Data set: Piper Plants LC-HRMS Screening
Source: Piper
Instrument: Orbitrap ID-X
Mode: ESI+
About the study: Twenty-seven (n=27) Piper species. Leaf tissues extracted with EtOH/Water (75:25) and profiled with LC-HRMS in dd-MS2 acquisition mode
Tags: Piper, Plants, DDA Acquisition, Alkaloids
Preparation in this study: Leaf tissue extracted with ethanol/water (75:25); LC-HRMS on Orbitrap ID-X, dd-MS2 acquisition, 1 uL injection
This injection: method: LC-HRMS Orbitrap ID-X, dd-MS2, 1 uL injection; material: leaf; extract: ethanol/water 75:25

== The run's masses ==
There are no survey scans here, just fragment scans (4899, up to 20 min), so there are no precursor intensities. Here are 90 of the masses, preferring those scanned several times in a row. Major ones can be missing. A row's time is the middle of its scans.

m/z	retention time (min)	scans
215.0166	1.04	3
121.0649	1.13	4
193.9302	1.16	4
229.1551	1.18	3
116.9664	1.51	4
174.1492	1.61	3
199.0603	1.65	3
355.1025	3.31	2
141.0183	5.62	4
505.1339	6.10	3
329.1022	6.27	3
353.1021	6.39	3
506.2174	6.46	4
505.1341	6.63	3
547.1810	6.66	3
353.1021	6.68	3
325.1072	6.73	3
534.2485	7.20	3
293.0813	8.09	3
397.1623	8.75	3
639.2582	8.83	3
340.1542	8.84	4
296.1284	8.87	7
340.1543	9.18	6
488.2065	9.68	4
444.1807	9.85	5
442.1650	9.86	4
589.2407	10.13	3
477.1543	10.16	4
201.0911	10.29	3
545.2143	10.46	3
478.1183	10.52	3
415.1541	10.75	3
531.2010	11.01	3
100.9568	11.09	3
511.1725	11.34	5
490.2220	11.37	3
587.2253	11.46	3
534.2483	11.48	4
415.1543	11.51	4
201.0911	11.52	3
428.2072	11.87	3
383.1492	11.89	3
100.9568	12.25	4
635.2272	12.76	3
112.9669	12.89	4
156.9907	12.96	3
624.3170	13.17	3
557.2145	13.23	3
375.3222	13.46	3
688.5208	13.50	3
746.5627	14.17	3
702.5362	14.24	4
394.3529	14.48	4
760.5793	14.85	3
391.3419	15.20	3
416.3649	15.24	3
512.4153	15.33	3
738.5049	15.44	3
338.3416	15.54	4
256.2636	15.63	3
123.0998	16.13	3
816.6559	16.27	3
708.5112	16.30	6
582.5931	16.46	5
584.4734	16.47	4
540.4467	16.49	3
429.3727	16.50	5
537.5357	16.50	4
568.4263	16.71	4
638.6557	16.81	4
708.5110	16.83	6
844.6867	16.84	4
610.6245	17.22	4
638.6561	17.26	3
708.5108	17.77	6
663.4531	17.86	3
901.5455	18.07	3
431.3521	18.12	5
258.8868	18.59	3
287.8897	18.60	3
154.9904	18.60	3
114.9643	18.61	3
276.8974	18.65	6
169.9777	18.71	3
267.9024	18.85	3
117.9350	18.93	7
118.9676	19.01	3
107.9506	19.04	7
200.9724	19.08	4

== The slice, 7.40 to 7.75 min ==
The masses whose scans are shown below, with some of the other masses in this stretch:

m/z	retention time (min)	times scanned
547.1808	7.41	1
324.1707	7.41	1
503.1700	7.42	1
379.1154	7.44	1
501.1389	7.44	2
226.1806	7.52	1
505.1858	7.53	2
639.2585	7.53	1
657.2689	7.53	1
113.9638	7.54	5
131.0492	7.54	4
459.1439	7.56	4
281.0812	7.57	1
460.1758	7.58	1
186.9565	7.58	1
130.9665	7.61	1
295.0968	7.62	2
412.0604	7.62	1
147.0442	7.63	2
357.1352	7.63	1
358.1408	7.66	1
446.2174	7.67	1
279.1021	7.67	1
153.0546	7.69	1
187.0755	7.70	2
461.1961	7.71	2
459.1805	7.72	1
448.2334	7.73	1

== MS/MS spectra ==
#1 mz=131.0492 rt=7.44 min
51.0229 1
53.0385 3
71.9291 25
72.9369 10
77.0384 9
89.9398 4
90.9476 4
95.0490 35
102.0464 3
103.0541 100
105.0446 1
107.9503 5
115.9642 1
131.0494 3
Composition C9H7O+; not identified further. Possibly formed in the source.
Peaks: 77.0384 C6H5+ (C3H2O lost); 103.0541 C8H7+ (CO lost); 131.0494 C9H7O+ (precursor)

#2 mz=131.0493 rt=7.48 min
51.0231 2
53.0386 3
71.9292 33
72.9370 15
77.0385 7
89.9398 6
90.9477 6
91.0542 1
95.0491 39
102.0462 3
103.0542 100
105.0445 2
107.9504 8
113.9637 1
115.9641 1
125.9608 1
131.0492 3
Composition C9H7O+; not identified further.
Peaks: 77.0385 C6H5+ (C3H2O lost); 103.0542 C8H7+ (CO lost); 131.0492 C9H7O+ (precursor)

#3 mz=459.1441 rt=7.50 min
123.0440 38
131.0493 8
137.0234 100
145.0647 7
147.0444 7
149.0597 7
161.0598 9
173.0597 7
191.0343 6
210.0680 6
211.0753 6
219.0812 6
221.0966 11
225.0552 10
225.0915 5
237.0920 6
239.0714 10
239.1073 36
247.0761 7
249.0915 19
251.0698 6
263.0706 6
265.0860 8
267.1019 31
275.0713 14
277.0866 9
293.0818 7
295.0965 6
Ion formula probably C27H23O7+.
Peaks: 123.0440 C7H7O2+; 131.0493 C9H7O+; 137.0234 C7H5O3+; 145.0647 C10H9O+; 147.0444 C9H7O2+; 149.0597 C9H9O2+; 161.0598 C10H9O2+; 173.0597 C11H9O2+; 191.0343 C10H7O4+; 211.0753 C14H11O2+; 221.0966 C16H13O+; 225.0552 C14H9O3+; 225.0915 C15H13O2+; 239.1073 C16H15O2+; 249.0915 C17H13O2+; 251.0698 C16H11O3+; 263.0706 C17H11O3+; 265.0860 C17H13O3+; 267.1019 C17H15O3+; 277.0866 C18H13O3+; 295.0965 C18H15O4+

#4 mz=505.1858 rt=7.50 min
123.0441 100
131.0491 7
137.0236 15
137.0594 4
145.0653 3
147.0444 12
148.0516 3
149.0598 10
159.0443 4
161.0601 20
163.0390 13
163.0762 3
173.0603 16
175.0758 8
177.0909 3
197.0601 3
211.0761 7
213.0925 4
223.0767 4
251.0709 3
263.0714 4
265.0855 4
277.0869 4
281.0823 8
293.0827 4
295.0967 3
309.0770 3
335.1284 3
Ion formula probably C29H29O8+.
Peaks: 123.0441 C7H7O2+; 131.0491 C9H7O+; 137.0236 C7H5O3+; 147.0444 C9H7O2+; 149.0598 C9H9O2+; 159.0443 C10H7O2+; 161.0601 C10H9O2+; 163.0390 C9H7O3+; 173.0603 C11H9O2+; 175.0758 C11H11O2+; 211.0761 C14H11O2+; 265.0855 C17H13O3+

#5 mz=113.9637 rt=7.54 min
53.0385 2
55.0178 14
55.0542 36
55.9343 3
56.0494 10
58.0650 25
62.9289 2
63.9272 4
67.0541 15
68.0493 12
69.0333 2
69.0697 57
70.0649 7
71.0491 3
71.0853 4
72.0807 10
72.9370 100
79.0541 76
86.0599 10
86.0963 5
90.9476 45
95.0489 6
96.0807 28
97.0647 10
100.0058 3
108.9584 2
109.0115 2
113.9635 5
Probably not a sample metabolite as such: iron adduct ion, FeC2H4NO+. This scan alone may not settle the call.

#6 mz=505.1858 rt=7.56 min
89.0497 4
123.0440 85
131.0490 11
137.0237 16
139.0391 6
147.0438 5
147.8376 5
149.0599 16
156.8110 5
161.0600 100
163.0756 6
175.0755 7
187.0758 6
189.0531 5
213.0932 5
Candidate ion formulas, none certain: C29H29O8+ 0.88. The first would be C29H28O8 as [M+H]+. Assuming C29H29O8+: assigned product ions: 187.0758 C12H11O2+, 175.0755 C11H11O2+, 163.0756 C10H11O2+, 161.0600 C10H9O2+, 149.0599 C9H9O2+, 147.0438 C9H7O2+, 139.0391 C7H7O3+, 137.0237 C7H5O3+, 131.0490 C9H7O+, 123.0440 C7H7O2+.

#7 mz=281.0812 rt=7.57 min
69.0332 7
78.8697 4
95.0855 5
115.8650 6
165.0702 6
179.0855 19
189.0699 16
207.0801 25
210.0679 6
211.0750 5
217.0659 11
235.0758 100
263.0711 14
Composition C17H13O4+; not identified further.
Peaks: 69.0332 C4H5O+; 165.0702 C13H9+; 179.0855 C14H11+; 189.0699 C15H9+ (C2H4O4 lost); 207.0801 C15H11O+ (C2H2O3 lost); 211.0750 C14H11O2+ (C3H2O2 lost); 235.0758 C16H11O2+ (CH2O2 lost)

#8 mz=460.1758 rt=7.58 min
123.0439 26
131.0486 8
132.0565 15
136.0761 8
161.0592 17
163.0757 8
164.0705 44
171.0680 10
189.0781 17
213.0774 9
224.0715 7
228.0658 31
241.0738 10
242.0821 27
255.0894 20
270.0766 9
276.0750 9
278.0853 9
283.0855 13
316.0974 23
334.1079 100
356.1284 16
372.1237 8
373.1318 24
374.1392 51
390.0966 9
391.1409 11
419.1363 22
Composition C27H26NO6+; not identified further.
Peaks: 123.0439 C7H7O2+; 131.0486 C9H7O+; 132.0565 C9H8O+•; 136.0761 C8H10NO+; 161.0592 C10H9O2+; 163.0757 C10H11O2+; 164.0705 C9H10NO2+; 189.0781 C11H11NO2+•; 228.0658 C13H10NO3+; 255.0894 C15H13NO3+•; 270.0766 C15H12NO4+; 316.0974 C20H14NO3+; 334.1079 C20H16NO4+; 356.1284 C23H18NO3+; 372.1237 C23H18NO4+ (C4H8O2 lost); 374.1392 C23H20NO4+ (C4H6O2 lost); 390.0966 C22H16NO6+ (C5H10 lost); 391.1409 C23H21NO5+•; 419.1363 C24H21NO6+•

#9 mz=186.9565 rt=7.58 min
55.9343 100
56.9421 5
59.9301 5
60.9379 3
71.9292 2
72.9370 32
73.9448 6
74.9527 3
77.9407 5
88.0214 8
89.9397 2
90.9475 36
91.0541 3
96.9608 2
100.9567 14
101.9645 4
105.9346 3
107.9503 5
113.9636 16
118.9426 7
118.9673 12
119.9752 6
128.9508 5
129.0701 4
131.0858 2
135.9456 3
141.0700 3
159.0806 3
Reads as inorganic or metal-containing ion.

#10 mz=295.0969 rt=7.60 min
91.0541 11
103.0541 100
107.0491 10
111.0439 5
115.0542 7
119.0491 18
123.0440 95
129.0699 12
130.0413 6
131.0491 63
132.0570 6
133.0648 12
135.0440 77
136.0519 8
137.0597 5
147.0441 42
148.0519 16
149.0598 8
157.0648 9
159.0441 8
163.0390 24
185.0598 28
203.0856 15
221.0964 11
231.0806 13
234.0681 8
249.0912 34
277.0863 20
Composition C18H15O4+; not identified further.
Peaks: 91.0541 C7H7+; 103.0541 C8H7+; 107.0491 C7H7O+; 111.0439 C6H7O2+; 115.0542 C9H7+; 119.0491 C8H7O+; 123.0440 C7H7O2+; 129.0699 C10H9+; 131.0491 C9H7O+; 133.0648 C9H9O+; 135.0440 C8H7O2+; 137.0597 C8H9O2+; 147.0441 C9H7O2+; 148.0519 C9H8O2+•; 149.0598 C9H9O2+; 157.0648 C11H9O+; 159.0441 C10H7O2+; 163.0390 C9H7O3+; 185.0598 C12H9O2+; 203.0856 C16H11+ (C2H4O4 lost); 221.0964 C16H13O+ (C2H2O3 lost); 231.0806 C17H11O+ (CH2O2 + H2O lost); 249.0912 C17H13O2+ (CH2O2 lost); 277.0863 C18H13O3+ (H2O lost)

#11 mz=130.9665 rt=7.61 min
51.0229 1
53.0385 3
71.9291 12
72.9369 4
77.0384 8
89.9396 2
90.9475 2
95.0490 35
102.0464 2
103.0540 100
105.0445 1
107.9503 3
Reads as inorganic or metal-containing ion. This scan alone may not settle the call.

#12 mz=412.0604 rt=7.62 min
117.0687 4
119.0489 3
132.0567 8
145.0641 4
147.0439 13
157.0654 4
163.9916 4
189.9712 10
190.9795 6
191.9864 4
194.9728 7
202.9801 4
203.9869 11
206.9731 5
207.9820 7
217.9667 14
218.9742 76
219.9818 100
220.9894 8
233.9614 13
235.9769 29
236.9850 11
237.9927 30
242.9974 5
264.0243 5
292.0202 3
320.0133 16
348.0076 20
Candidate ion formulas, none certain: C19H14N3O6S+ 0.56. The first would be C19H13N3O6S as [M+H]+. Assuming C19H14N3O6S+: fragments: 264.0243 C10H6N3O6+, 147.0439 C9H7O2+.

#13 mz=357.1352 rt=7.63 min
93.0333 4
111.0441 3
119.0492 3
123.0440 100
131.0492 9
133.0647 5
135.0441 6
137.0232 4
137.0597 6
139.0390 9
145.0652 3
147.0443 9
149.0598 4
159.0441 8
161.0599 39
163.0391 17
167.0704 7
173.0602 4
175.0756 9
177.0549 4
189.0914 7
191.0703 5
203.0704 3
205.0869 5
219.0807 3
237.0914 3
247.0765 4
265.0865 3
Low-mass fragments fit 167.0704 C9H11O3+, 139.0390 C7H7O3+, 137.0597 C8H9O2+, 123.0440 C7H7O2+.

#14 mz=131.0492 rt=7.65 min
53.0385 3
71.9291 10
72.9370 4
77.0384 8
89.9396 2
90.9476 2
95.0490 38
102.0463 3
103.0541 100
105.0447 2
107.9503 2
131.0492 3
Composition C9H7O+; not identified further.
Peaks: 77.0384 C6H5+ (C3H2O lost); 103.0541 C8H7+ (CO lost); 131.0492 C9H7O+ (precursor)

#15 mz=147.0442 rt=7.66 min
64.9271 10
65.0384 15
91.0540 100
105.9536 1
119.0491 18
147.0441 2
Composition C9H7O2+; not identified further.
Peaks: 65.0384 C5H5+ (C4H2O2 lost); 91.0540 C7H7+ (C2O2 lost); 119.0491 C8H7O+ (CO lost); 147.0441 C9H7O2+ (precursor)

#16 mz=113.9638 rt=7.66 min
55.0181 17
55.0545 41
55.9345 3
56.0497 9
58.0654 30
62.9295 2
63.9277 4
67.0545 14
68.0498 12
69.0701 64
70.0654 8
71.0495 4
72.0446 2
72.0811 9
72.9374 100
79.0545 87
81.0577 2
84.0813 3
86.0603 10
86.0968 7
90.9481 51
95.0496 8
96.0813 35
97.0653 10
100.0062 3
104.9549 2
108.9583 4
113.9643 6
Probably not a sample metabolite as such: iron adduct ion, FeC2H4NO+. This scan alone may not settle the call.

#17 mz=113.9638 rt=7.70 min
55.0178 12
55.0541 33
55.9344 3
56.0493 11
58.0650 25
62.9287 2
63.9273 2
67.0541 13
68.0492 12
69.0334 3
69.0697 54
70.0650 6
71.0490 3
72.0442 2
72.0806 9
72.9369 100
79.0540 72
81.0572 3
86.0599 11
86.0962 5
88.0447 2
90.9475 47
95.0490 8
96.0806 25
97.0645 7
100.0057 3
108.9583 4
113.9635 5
Probably not a sample metabolite as such: iron adduct ion, FeC2H4NO+. This scan alone may not settle the call.

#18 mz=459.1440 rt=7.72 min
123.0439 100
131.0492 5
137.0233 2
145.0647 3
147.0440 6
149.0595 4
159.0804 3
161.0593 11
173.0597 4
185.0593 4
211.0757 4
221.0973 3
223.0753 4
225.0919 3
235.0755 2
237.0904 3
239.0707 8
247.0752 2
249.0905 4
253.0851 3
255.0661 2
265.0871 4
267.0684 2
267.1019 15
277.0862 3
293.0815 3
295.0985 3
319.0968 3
Ion formula probably C27H23O7+.
Peaks: 123.0439 C7H7O2+; 131.0492 C9H7O+; 147.0440 C9H7O2+; 149.0595 C9H9O2+; 161.0593 C10H9O2+; 239.0707 C15H11O3+; 249.0905 C17H13O2+; 267.1019 C17H15O3+

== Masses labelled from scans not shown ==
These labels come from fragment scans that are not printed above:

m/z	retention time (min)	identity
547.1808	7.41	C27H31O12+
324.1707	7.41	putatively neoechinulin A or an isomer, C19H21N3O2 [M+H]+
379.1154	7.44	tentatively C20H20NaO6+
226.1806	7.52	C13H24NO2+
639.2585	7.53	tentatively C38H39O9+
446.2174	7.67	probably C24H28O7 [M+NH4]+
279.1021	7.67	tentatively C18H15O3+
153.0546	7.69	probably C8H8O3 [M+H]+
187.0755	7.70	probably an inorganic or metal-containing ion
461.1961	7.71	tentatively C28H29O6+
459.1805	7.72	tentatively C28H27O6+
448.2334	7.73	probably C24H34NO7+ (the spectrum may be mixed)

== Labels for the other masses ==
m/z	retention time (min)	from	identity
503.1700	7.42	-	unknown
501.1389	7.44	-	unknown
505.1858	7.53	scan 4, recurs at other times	tentatively C29H29O8+ (perhaps background, or a peak's tail)
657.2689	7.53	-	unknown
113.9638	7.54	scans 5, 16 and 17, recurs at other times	probably an iron adduct ion (perhaps background, or a peak's tail)
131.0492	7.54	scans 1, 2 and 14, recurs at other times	C9H7O+ (perhaps background, or a peak's tail)
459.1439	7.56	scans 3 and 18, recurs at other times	tentatively C27H23O7+ (perhaps background, or a peak's tail)
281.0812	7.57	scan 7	C17H13O4+
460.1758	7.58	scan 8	C27H26NO6+
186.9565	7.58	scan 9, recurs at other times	probably an inorganic or metal-containing ion (perhaps background, or a peak's tail)
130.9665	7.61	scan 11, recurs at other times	probably an inorganic or metal-containing ion (perhaps background, or a peak's tail)
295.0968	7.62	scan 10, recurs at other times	C18H15O4+ (perhaps background, or a peak's tail)
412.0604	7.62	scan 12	unknown
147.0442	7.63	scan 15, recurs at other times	C9H7O2+ (perhaps background, or a peak's tail)
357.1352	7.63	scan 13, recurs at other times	unknown (perhaps background, or a peak's tail)
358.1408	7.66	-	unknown